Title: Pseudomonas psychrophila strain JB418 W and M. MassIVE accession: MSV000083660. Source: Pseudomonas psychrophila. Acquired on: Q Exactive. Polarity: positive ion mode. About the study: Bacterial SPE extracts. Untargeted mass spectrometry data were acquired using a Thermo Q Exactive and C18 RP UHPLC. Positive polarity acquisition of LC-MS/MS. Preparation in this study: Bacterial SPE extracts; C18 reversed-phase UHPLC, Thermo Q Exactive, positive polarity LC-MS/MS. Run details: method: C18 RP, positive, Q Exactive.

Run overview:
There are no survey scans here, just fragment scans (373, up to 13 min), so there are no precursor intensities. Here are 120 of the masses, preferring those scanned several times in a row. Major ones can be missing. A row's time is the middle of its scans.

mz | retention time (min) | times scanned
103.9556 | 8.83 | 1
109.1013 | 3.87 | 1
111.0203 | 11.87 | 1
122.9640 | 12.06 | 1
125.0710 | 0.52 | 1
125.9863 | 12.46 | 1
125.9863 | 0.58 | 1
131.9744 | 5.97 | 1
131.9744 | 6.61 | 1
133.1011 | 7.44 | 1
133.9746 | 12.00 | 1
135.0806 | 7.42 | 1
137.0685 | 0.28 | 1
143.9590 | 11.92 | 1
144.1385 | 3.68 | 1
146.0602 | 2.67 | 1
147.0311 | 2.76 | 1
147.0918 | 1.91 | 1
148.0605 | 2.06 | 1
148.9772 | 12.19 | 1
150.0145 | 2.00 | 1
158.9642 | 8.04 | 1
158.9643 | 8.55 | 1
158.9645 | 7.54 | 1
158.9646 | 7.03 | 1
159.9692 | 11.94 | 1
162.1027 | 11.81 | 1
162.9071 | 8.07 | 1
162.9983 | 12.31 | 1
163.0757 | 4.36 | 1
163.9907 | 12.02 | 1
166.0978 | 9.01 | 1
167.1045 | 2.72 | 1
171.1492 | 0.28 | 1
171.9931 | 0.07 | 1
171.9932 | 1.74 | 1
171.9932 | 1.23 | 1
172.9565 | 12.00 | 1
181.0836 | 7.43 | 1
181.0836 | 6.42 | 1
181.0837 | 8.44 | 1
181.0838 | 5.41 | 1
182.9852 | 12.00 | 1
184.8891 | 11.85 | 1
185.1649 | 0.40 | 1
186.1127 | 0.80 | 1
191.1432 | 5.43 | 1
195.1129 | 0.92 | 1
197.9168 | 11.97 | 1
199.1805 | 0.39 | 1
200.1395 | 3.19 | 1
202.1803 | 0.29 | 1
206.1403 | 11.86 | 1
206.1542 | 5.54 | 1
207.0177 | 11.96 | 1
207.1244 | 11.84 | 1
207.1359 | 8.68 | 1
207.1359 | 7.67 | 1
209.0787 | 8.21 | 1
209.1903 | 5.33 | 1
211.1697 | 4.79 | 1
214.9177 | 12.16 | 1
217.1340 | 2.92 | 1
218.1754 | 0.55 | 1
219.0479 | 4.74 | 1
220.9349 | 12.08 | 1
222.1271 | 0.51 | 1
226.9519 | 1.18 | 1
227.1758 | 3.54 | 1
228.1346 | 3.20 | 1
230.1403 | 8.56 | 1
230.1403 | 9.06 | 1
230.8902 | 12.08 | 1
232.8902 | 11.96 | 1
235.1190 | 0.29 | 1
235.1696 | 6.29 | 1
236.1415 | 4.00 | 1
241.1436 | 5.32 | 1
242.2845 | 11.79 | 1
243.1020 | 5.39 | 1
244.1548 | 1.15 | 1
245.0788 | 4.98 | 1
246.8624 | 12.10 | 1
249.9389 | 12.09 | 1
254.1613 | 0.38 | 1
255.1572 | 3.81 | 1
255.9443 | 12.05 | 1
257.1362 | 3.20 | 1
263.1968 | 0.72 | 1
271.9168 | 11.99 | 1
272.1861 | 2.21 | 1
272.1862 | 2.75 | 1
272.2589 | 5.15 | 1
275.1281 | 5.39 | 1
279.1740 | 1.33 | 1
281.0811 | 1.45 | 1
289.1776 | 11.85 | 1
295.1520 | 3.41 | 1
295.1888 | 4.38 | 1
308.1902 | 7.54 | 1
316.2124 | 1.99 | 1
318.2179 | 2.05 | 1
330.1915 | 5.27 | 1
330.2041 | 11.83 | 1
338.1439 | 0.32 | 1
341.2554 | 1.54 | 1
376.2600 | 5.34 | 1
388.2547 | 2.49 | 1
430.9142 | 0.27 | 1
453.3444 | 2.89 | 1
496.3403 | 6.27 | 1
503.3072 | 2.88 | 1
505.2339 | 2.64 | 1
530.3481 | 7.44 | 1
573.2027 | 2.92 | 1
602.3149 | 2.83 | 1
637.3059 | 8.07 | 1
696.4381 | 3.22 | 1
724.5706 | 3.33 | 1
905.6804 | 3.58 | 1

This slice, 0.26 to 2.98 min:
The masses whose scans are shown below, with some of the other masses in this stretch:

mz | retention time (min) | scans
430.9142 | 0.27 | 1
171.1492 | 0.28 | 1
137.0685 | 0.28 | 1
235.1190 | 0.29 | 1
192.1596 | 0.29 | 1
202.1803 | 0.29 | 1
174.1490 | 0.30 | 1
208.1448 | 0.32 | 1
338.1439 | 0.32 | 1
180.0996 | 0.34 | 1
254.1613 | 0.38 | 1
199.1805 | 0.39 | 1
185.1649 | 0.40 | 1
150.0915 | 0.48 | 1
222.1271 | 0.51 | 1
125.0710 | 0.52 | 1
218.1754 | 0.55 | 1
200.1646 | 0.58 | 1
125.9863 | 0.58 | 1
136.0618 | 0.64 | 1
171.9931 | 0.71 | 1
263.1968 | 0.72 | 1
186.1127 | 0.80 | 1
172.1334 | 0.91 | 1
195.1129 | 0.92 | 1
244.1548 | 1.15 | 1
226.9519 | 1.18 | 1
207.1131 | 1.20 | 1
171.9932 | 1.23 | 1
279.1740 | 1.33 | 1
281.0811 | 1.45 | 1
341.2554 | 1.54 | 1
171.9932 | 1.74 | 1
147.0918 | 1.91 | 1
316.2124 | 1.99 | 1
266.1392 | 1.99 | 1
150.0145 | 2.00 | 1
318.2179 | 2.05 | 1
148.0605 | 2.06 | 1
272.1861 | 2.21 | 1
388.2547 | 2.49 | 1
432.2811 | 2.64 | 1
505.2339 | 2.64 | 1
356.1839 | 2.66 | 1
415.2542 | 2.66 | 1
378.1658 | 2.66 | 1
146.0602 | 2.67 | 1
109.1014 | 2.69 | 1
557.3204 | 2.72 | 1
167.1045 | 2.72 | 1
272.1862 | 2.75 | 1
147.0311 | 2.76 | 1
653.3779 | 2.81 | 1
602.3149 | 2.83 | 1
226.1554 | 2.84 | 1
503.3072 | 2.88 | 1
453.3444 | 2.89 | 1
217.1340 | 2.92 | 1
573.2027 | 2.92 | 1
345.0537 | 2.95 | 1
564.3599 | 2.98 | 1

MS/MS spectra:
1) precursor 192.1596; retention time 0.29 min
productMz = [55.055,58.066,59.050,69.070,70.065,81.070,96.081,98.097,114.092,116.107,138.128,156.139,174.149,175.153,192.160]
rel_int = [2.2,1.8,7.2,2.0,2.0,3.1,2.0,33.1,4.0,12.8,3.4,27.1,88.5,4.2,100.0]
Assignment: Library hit: Triisopropanolamine; C9H21NO3; [M+H]+; CC(O)CN(CC(C)O)CC(C)O.
Peak assignments: m/z 59.050 C3H7O+; m/z 81.070 C6H9+; m/z 96.081 C6H10N+; m/z 98.097 C6H12N+; m/z 114.092 C6H12NO+; m/z 116.107 C6H14NO+ (C3H8O2 lost); m/z 138.128 C9H16N+ (3 H2O lost); m/z 156.139 C9H18NO+ (2 H2O lost); m/z 174.149 C9H20NO2+ (H2O lost); m/z 192.160 precursor

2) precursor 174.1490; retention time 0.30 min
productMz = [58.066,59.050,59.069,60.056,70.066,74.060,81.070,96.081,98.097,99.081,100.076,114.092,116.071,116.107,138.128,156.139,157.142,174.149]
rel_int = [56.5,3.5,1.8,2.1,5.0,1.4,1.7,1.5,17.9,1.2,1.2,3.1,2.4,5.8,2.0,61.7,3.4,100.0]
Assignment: Elutes with scan 1, and together they fit one molecule, C9H21NO3, as [M+H]+ there and [M+H-H2O]+ here. So this ion is probably C9H20NO2+.
Peak assignments: m/z 58.066 C3H8N+; m/z 59.050 C3H7O+; m/z 70.066 C4H8N+; m/z 98.097 C6H12N+ (C3H8O2 lost); m/z 114.092 C6H12NO+ (C3H8O lost); m/z 116.107 C6H14NO+ (C3H6O lost); m/z 156.139 C9H18NO+ (H2O lost); m/z 174.149 precursor

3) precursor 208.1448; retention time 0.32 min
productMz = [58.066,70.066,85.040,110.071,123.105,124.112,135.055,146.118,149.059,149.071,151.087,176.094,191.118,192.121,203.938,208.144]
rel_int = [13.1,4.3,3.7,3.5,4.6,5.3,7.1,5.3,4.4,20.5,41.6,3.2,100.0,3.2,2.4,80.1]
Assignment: Ion formula C11H18N3O+; adduct and structure open. (p = 0.99).
Peak assignments: m/z 58.066 C3H8N+; m/z 70.066 C4H8N+; m/z 124.112 C8H14N+ (C3H4N2O lost); m/z 135.055 C7H7N2O+ (C4H11N lost); m/z 149.071 C8H9N2O+ (C3H9N lost); m/z 151.087 C8H11N2O+ (C3H7N lost); m/z 191.118 C11H15N2O+ (NH3 lost); m/z 208.144 precursor

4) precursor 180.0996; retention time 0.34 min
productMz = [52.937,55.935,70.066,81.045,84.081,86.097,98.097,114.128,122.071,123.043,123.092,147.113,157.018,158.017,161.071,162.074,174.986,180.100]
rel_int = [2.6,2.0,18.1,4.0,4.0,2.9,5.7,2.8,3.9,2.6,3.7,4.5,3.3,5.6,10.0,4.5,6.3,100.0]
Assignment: Ion formula C8H15NNaO2+; adduct and structure open. This ion alone may not settle the call.

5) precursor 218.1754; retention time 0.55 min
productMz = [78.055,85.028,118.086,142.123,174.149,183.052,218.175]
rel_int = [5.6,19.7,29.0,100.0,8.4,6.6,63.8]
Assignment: Ion formula C11H24NO3+; adduct and structure open. (p = 1.00).
Peak assignments: m/z 78.055 C2H8NO2+; m/z 85.028 C4H5O2+; m/z 118.086 C5H12NO2+; m/z 142.123 C8H16NO+ (C3H8O2 lost); m/z 174.149 C9H20NO2+ (C2H4O lost); m/z 218.175 precursor

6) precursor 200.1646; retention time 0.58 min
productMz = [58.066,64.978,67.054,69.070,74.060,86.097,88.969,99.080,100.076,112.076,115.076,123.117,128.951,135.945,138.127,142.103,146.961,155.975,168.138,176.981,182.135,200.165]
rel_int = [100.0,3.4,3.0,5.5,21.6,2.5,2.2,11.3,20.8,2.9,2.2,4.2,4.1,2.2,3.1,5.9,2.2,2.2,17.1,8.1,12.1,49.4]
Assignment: Ion formula C11H22NO2+; adduct and structure open. (p = 0.99).
Peak assignments: m/z 58.066 C3H8N+; m/z 69.070 C5H9+; m/z 74.060 C3H8NO+; m/z 99.080 C6H11O+; m/z 100.076 C5H10NO+; m/z 123.117 C9H15+ (C2H7NO2 lost); m/z 168.138 C10H18NO+ (CH4O lost); m/z 200.165 precursor

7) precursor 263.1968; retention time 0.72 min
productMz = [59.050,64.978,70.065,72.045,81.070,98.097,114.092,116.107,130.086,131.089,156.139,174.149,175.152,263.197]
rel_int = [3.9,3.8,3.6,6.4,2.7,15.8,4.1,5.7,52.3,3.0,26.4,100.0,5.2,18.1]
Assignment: Likely formula C12H26N2O4 ([M+H]+, ion C12H27N2O4+). (p = 0.98).
Peak assignments: m/z 72.045 C3H6NO+; m/z 98.097 C6H12N+; m/z 114.092 C6H12NO+; m/z 116.107 C6H14NO+; m/z 130.086 C6H12NO2+; m/z 156.139 C9H18NO+; m/z 174.149 C9H20NO2+ (C3H7NO2 lost); m/z 263.197 precursor

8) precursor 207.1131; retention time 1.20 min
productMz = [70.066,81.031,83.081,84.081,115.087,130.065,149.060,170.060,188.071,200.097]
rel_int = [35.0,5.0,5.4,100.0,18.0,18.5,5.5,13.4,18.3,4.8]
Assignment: Ion formula C11H15N2O2+; adduct and structure open. (p = 1.00).
Chance of each structure for C11H11NO2 [M+NH4]+: Indole-3-propionic acid, O=C(O)CCc1c[nH]c2ccccc12, p=0.26; other, p=0.74
Peak assignments: m/z 70.066 C4H8N+; m/z 84.081 C5H10N+; m/z 115.087 C5H11N2O+ (C6H4O lost); m/z 130.065 C9H8N+ (C2H7NO2 lost); m/z 149.060 C9H9O2+ (C2H6N2 lost)

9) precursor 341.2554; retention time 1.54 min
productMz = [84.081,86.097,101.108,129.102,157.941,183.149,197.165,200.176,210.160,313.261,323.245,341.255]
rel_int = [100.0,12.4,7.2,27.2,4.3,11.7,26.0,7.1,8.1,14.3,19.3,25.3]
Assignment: Ion formula C17H33N4O3+; adduct and structure open. (p = 0.99). Likely class: Carboxylic acids and derivatives.
Peak assignments: m/z 84.081 C5H10N+; m/z 86.097 C5H12N+; m/z 101.108 C5H13N2+; m/z 129.102 C6H13N2O+; m/z 183.149 C10H19N2O+; m/z 197.165 C11H21N2O+; m/z 200.176 C10H22N3O+; m/z 210.160 C11H20N3O+; m/z 313.261 C16H33N4O2+ (CO lost); m/z 323.245 C17H31N4O2+ (H2O lost); m/z 341.255 precursor

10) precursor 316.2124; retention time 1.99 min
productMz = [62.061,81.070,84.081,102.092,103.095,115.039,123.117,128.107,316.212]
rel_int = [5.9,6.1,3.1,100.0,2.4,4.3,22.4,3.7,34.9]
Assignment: Likely formula C16H29NO5 ([M+H]+, ion C16H30NO5+). (p = 0.92). Likely class: Fatty Acyls.
Chance of each structure for C16H29NO5 [M+H]+: COC(=O)CCC(=O)OCCN1C(C)(C)CC(O)CC1(C)C, p=0.11; CC1(C)CC(OC(=O)CCCC(=O)O)CC(C)(C)N1CCO (in silico), p=0.03; COC(=O)CCC(=O)OC1CC(C)(C)N(CCO)C(C)(C)C1 (in silico), p=0.03; other, p=0.83
Peak assignments: m/z 62.061 C2H8NO+; m/z 81.070 C6H9+; m/z 102.092 C5H12NO+; m/z 115.039 C5H7O3+; m/z 123.117 C9H15+; m/z 316.212 precursor

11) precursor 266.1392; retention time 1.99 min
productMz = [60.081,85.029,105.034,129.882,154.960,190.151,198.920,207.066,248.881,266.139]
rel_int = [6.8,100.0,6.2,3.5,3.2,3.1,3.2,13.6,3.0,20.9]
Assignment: Ion formula C14H20NO4+; adduct and structure open. (p = 1.00).
Peak assignments: m/z 60.081 C3H10N+; m/z 85.029 C4H5O2+; m/z 105.034 C7H5O+; m/z 207.066 C11H11O4+ (C3H9N lost); m/z 266.139 precursor

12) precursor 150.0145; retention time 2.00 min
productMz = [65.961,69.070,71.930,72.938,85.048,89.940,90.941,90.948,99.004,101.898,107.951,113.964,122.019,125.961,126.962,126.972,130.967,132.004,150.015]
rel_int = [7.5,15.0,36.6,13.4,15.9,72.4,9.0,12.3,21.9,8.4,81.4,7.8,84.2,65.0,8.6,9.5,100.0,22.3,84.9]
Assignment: Likely inorganic or metal-containing ion. (p = 0.80)

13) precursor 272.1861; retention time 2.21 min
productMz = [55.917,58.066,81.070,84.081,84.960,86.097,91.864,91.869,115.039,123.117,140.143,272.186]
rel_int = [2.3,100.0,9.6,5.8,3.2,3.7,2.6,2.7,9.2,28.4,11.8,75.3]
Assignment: Likely formula C14H25NO4 ([M+H]+, ion C14H26NO4+). (p = 0.98). Likely class: Fatty Acyls.
Chance of each structure for C14H25NO4 [M+H]+: COC(=O)CCC(=O)OC1CC(C)(C)NC(C)(C)C1, p=0.25; CC1(C)CC(OC(=O)CCCC(=O)O)CC(C)(C)N1, p=0.23; CC(CC(=O)OC1CC(C)(C)NC(C)(C)C1)C(=O)O, p=0.04; other, p=0.48
Peak assignments: m/z 58.066 C3H8N+; m/z 81.070 C6H9+; m/z 84.081 C5H10N+; m/z 115.039 C5H7O3+; m/z 123.117 C9H15+; m/z 140.143 C9H18N+; m/z 272.186 precursor

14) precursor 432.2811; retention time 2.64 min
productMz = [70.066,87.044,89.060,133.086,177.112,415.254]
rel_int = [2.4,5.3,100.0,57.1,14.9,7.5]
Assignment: [M+NH4]+ of C18H38O10, probably Nonaethylene glycol, OCCOCCOCCOCCOCCOCCOCCOCCOCCO. (p = 0.88). Likely class: Organooxygen compounds.
Chance of each structure for C18H38O10 [M+NH4]+: Nonaethylene glycol, OCCOCCOCCOCCOCCOCCOCCOCCOCCO, p=0.88; other, p=0.12
Peak assignments: m/z 87.044 C4H7O2+; m/z 89.060 C4H9O2+ from *CCOCCO; m/z 133.086 C6H13O3+ from *CCOCCOCCO; m/z 177.112 C8H17O4+ from *CCOCCOCCOCCO; m/z 415.254 C18H39O10+ (NH3 lost)

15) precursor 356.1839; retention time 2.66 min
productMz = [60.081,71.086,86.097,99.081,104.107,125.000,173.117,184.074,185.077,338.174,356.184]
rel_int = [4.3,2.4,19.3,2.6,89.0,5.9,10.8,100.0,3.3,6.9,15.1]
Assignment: Probably LPC 6:0, C14H30NO7P, as [M+H]+. (p = 0.74).
Peak assignments: m/z 60.081 C3H10N+; m/z 86.097 C5H12N+; m/z 104.107 C5H14NO+; m/z 125.000 C2H6O4P+; m/z 173.117 C9H17O3+; m/z 184.074 C5H15NO4P+; m/z 338.174 C14H29NO6P+ (H2O lost); m/z 356.184 precursor

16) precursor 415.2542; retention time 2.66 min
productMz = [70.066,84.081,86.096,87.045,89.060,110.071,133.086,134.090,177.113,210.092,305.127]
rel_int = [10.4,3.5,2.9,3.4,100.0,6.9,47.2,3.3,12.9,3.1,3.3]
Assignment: Elutes with scan 14, and the two masses fit one molecule, C18H38O10, as [M+NH4]+ there and [M+H]+ here. Without that clue: Low-mass fragments fit 133.086 C6H13O3+, 110.071 C5H8N3+, 89.060 C4H9O2+, 70.066 C4H8N+. Possible markers: 133.086 (polyethylene glycol unit), 89.060 (polyethylene glycol unit). No formula scored well. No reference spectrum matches.

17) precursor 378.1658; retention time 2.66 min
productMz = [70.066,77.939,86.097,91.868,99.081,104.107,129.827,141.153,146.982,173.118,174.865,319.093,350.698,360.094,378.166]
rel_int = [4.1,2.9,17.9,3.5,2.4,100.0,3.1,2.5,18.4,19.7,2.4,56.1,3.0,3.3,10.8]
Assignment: Comes out with scan 15, and the two masses fit one molecule, C14H30NO7P, as [M+H]+ there and [M+Na]+ here. A weak lead: LPC 6:0, C14H30NO7P, [M+Na]+. (p = 0.58).
Peak assignments: m/z 70.066 C4H8N+; m/z 86.097 C5H12N+; m/z 104.107 C5H14NO+; m/z 146.982 C2H5NaO4P+; m/z 173.118 C9H17O3+; m/z 319.093 C11H21NaO7P+ (C3H9N lost); m/z 378.166 precursor

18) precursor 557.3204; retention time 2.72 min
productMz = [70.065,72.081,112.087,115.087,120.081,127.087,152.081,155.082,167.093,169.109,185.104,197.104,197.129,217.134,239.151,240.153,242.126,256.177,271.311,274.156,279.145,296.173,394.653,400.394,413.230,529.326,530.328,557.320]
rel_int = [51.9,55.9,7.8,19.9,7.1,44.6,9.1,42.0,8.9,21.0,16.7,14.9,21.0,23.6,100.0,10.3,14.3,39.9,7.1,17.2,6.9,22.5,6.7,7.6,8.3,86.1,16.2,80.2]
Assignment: Likely formula C27H40N8O5 ([M+H]+, ion C27H41N8O5+). (p = 0.98). Likely class: Carboxylic acids and derivatives.
Peak assignments: m/z 70.065 C4H8N+; m/z 72.081 C4H10N+; m/z 112.087 C5H10N3+; m/z 115.087 C5H11N2O+; m/z 120.081 C8H10N+; m/z 127.087 C6H11N2O+; m/z 152.081 C7H10N3O+; m/z 155.082 C7H11N2O2+; m/z 169.109 C7H13N4O+; m/z 185.104 C7H13N4O2+; m/z 197.104 C8H13N4O2+; m/z 197.129 C10H17N2O2+; m/z 217.134 C13H17N2O+; m/z 239.151 C11H19N4O2+; m/z 242.126 C9H16N5O3+; m/z 256.177 C11H22N5O2+; m/z 274.156 C15H20N3O2+; m/z 279.145 C13H19N4O3+; m/z 296.173 C13H22N5O3+; m/z 413.230 C21H29N6O3+; m/z 529.326 C26H41N8O4+ (CO lost); m/z 557.320 precursor

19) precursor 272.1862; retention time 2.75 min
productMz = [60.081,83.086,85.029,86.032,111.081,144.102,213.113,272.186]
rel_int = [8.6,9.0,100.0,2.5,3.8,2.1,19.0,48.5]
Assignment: Level 3: CAR 7:1 | C14H25NO4 | [M+H]+.
Peak assignments: m/z 60.081 C3H10N+; m/z 83.086 C6H11+; m/z 85.029 C4H5O2+; m/z 213.113 C11H17O4+ (C3H9N lost); m/z 272.186 precursor

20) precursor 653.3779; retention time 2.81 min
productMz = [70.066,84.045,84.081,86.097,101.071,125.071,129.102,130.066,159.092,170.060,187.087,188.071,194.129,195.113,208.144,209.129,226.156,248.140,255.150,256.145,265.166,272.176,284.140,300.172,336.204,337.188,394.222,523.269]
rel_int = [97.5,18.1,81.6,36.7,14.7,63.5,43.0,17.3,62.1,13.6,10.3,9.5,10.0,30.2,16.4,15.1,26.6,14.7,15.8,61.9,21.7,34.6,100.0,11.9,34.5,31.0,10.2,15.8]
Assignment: Likely formula C33H48N8O6 ([M+H]+, ion C33H49N8O6+). (p = 0.95). Likely class: Carboxylic acids and derivatives.
Peak assignments: m/z 70.066 C4H8N+; m/z 84.045 C4H6NO+; m/z 84.081 C5H10N+; m/z 86.097 C5H12N+; m/z 101.071 C4H9N2O+; m/z 125.071 C6H9N2O+; m/z 129.102 C6H13N2O+; m/z 130.066 C9H8N+; m/z 159.092 C10H11N2+; m/z 170.060 C11H8NO+; m/z 187.087 C11H11N2O+; m/z 188.071 C11H10NO2+; m/z 194.129 C10H16N3O+; m/z 195.113 C10H15N2O2+; m/z 208.144 C11H18N3O+; m/z 209.129 C11H17N2O2+; m/z 226.156 C11H20N3O2+; m/z 248.140 C13H18N3O2+; m/z 255.150 C16H19N2O+; m/z 256.145 C15H18N3O+; m/z 265.166 C13H21N4O2+; m/z 272.176 C16H22N3O+; m/z 284.140 C16H18N3O2+; m/z 300.172 C17H22N3O2+; m/z 336.204 C16H26N5O3+; m/z 337.188 C16H25N4O4+; m/z 394.222 C21H32NO6+

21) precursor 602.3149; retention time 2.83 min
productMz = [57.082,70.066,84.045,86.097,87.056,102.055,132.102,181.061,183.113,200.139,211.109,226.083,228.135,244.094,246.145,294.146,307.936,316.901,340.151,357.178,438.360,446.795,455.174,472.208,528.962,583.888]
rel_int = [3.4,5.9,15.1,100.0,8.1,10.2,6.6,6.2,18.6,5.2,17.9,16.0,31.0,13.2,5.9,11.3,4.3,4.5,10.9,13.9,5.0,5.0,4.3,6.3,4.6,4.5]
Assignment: Likely formula C25H43N7O10 ([M+H]+, ion C25H44N7O10+). (p = 0.96).
Peak assignments: m/z 70.066 C4H8N+; m/z 84.045 C4H6NO+; m/z 86.097 C5H12N+; m/z 87.056 C3H7N2O+; m/z 102.055 C4H8NO2+; m/z 132.102 C6H14NO2+; m/z 181.061 C8H9N2O3+; m/z 183.113 C9H15N2O2+; m/z 200.139 C9H18N3O2+; m/z 211.109 C10H15N2O3+; m/z 226.083 C9H12N3O4+; m/z 228.135 C10H18N3O3+; m/z 244.094 C10H10N7O+; m/z 246.145 C10H20N3O4+; m/z 340.151 C15H22N3O6+; m/z 357.178 C15H25N4O6+

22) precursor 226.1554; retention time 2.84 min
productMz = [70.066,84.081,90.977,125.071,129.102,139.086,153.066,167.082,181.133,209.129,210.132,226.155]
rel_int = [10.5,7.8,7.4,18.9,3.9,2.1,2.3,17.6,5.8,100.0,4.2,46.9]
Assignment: Ion formula C11H20N3O2+; adduct and structure open. (p = 0.99). Likely class: Carboxylic acids and derivatives.
Peak assignments: m/z 70.066 C4H8N+; m/z 84.081 C5H10N+; m/z 125.071 C6H9N2O+; m/z 167.082 C8H11N2O2+ (C3H9N lost); m/z 181.133 C10H17N2O+ (CH3NO lost); m/z 209.129 C11H17N2O2+ (NH3 lost); m/z 226.155 precursor

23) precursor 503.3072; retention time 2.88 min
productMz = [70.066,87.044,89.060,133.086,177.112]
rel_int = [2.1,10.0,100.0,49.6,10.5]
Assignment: [M+H]+, C22H46O12, OCCOCCOCCOCCOCCOCCOCCOCCOCCOCCOCCO, undecaethylene glycol [level 2]. Belongs to Organic oxygen compounds / Organooxygen compounds.
Peak assignments: m/z 87.044 C4H7O2+; m/z 89.060 C4H9O2+ from *CCOCCO; m/z 133.086 C6H13O3+ from *CCOCCOCCO; m/z 177.112 C8H17O4+ from *CCOCCOCCOCCO

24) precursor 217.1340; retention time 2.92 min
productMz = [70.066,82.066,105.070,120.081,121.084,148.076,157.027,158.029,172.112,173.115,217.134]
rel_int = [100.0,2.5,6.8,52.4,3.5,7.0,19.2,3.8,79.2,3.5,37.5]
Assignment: Likely formula C13H16N2O ([M+H]+, ion C13H17N2O+). (p = 0.74).
Peak assignments: m/z 70.066 C4H8N+; m/z 105.070 C8H9+; m/z 120.081 C8H10N+ (C5H7NO lost); m/z 148.076 C9H10NO+ (C4H7N lost); m/z 172.112 C12H14N+ (CH3NO lost); m/z 217.134 precursor

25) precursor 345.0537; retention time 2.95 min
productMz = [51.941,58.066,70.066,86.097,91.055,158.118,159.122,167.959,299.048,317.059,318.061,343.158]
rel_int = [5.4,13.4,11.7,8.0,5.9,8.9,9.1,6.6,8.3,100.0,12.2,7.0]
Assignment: Mass differences fit CO to 317.059. Low-mass fragments fit 91.055 C7H7+, 86.097 C5H12N+, 70.066 C4H8N+, 58.066 C3H8N+. No formula scored well. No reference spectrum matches.

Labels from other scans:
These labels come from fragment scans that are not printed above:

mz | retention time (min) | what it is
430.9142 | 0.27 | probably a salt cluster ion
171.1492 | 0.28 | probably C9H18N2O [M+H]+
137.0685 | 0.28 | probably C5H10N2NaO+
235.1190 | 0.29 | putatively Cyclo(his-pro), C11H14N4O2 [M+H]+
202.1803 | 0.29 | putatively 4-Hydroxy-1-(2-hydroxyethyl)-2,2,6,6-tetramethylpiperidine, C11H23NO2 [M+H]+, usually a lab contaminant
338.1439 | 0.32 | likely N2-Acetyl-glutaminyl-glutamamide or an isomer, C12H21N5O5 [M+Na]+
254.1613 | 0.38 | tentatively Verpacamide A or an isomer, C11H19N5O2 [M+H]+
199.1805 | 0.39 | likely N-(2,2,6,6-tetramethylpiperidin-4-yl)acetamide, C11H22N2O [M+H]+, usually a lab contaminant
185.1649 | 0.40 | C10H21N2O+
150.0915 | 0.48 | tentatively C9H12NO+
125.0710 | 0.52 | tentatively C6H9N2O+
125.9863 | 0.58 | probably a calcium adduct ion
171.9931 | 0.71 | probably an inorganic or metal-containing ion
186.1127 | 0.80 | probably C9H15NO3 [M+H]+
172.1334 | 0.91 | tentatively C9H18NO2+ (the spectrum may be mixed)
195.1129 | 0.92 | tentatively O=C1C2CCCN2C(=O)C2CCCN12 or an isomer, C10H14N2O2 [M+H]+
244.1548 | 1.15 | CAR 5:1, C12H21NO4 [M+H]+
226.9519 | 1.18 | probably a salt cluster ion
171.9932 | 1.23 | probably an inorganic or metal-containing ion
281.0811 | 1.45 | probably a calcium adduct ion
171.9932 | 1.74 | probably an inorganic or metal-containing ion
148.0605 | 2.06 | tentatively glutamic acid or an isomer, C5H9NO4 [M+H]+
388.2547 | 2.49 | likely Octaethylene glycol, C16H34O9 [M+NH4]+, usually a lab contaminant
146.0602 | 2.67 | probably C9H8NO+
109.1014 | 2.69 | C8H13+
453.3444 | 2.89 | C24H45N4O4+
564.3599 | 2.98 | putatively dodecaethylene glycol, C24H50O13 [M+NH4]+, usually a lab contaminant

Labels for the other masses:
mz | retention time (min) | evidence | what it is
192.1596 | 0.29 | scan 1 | putatively Triisopropanolamine, C9H21NO3 [M+H]+, usually a lab contaminant
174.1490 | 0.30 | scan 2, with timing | probably [M+H-H2O]+ of the molecule that gives 192.1596 (putatively Triisopropanolamine), usually a lab contaminant
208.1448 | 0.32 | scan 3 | C11H18N3O+
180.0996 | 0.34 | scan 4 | probably C8H15NNaO2+
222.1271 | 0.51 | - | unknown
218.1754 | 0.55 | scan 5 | C11H24NO3+
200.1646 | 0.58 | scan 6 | C11H22NO2+
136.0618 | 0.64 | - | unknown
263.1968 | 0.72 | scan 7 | probably C12H26N2O4 [M+H]+
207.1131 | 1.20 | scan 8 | C11H15N2O2+
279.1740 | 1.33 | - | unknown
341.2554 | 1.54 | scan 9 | C17H33N4O3+
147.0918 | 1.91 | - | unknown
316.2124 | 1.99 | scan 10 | probably C16H29NO5 [M+H]+
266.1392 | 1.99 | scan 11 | C14H20NO4+
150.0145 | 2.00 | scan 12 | probably an inorganic or metal-containing ion
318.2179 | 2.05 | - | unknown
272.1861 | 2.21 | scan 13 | probably C14H25NO4 [M+H]+
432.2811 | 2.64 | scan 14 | likely Nonaethylene glycol, C18H38O10 [M+NH4]+, usually a lab contaminant
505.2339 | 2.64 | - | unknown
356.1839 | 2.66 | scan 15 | likely LPC 6:0, C14H30NO7P [M+H]+
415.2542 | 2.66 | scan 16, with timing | probably [M+H]+ of the molecule that gives 432.2811 (likely Nonaethylene glycol), usually a lab contaminant
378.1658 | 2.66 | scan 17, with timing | probably [M+Na]+ of the molecule that gives 356.1839 (likely LPC 6:0)
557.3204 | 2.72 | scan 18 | probably C27H40N8O5 [M+H]+
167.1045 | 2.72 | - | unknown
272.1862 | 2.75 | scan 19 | CAR 7:1, C14H25NO4 [M+H]+
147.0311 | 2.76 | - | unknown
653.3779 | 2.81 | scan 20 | probably C33H48N8O6 [M+H]+
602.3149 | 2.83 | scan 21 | probably C25H43N7O10 [M+H]+
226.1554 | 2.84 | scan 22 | C11H20N3O2+
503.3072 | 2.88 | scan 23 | putatively undecaethylene glycol, C22H46O12 [M+H]+, usually a lab contaminant
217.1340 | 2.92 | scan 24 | probably C13H16N2O [M+H]+
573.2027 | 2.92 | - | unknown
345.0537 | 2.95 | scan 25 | unknown

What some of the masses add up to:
- At 0.29 min, 2 masses probably come from one molecule, putatively Triisopropanolamine (C9H21NO3), usually a lab contaminant: 192.1596 [M+H]+ and 174.1490 [M+H-H2O]+.
- At 2.64 min, 2 masses probably come from one molecule, likely Nonaethylene glycol (C18H38O10), usually a lab contaminant: 432.2811 [M+NH4]+ and 415.2542 [M+H]+.
- At 2.66 min, 2 masses probably come from one molecule, likely LPC 6:0 (C14H30NO7P): 356.1839 [M+H]+ and 378.1658 [M+Na]+.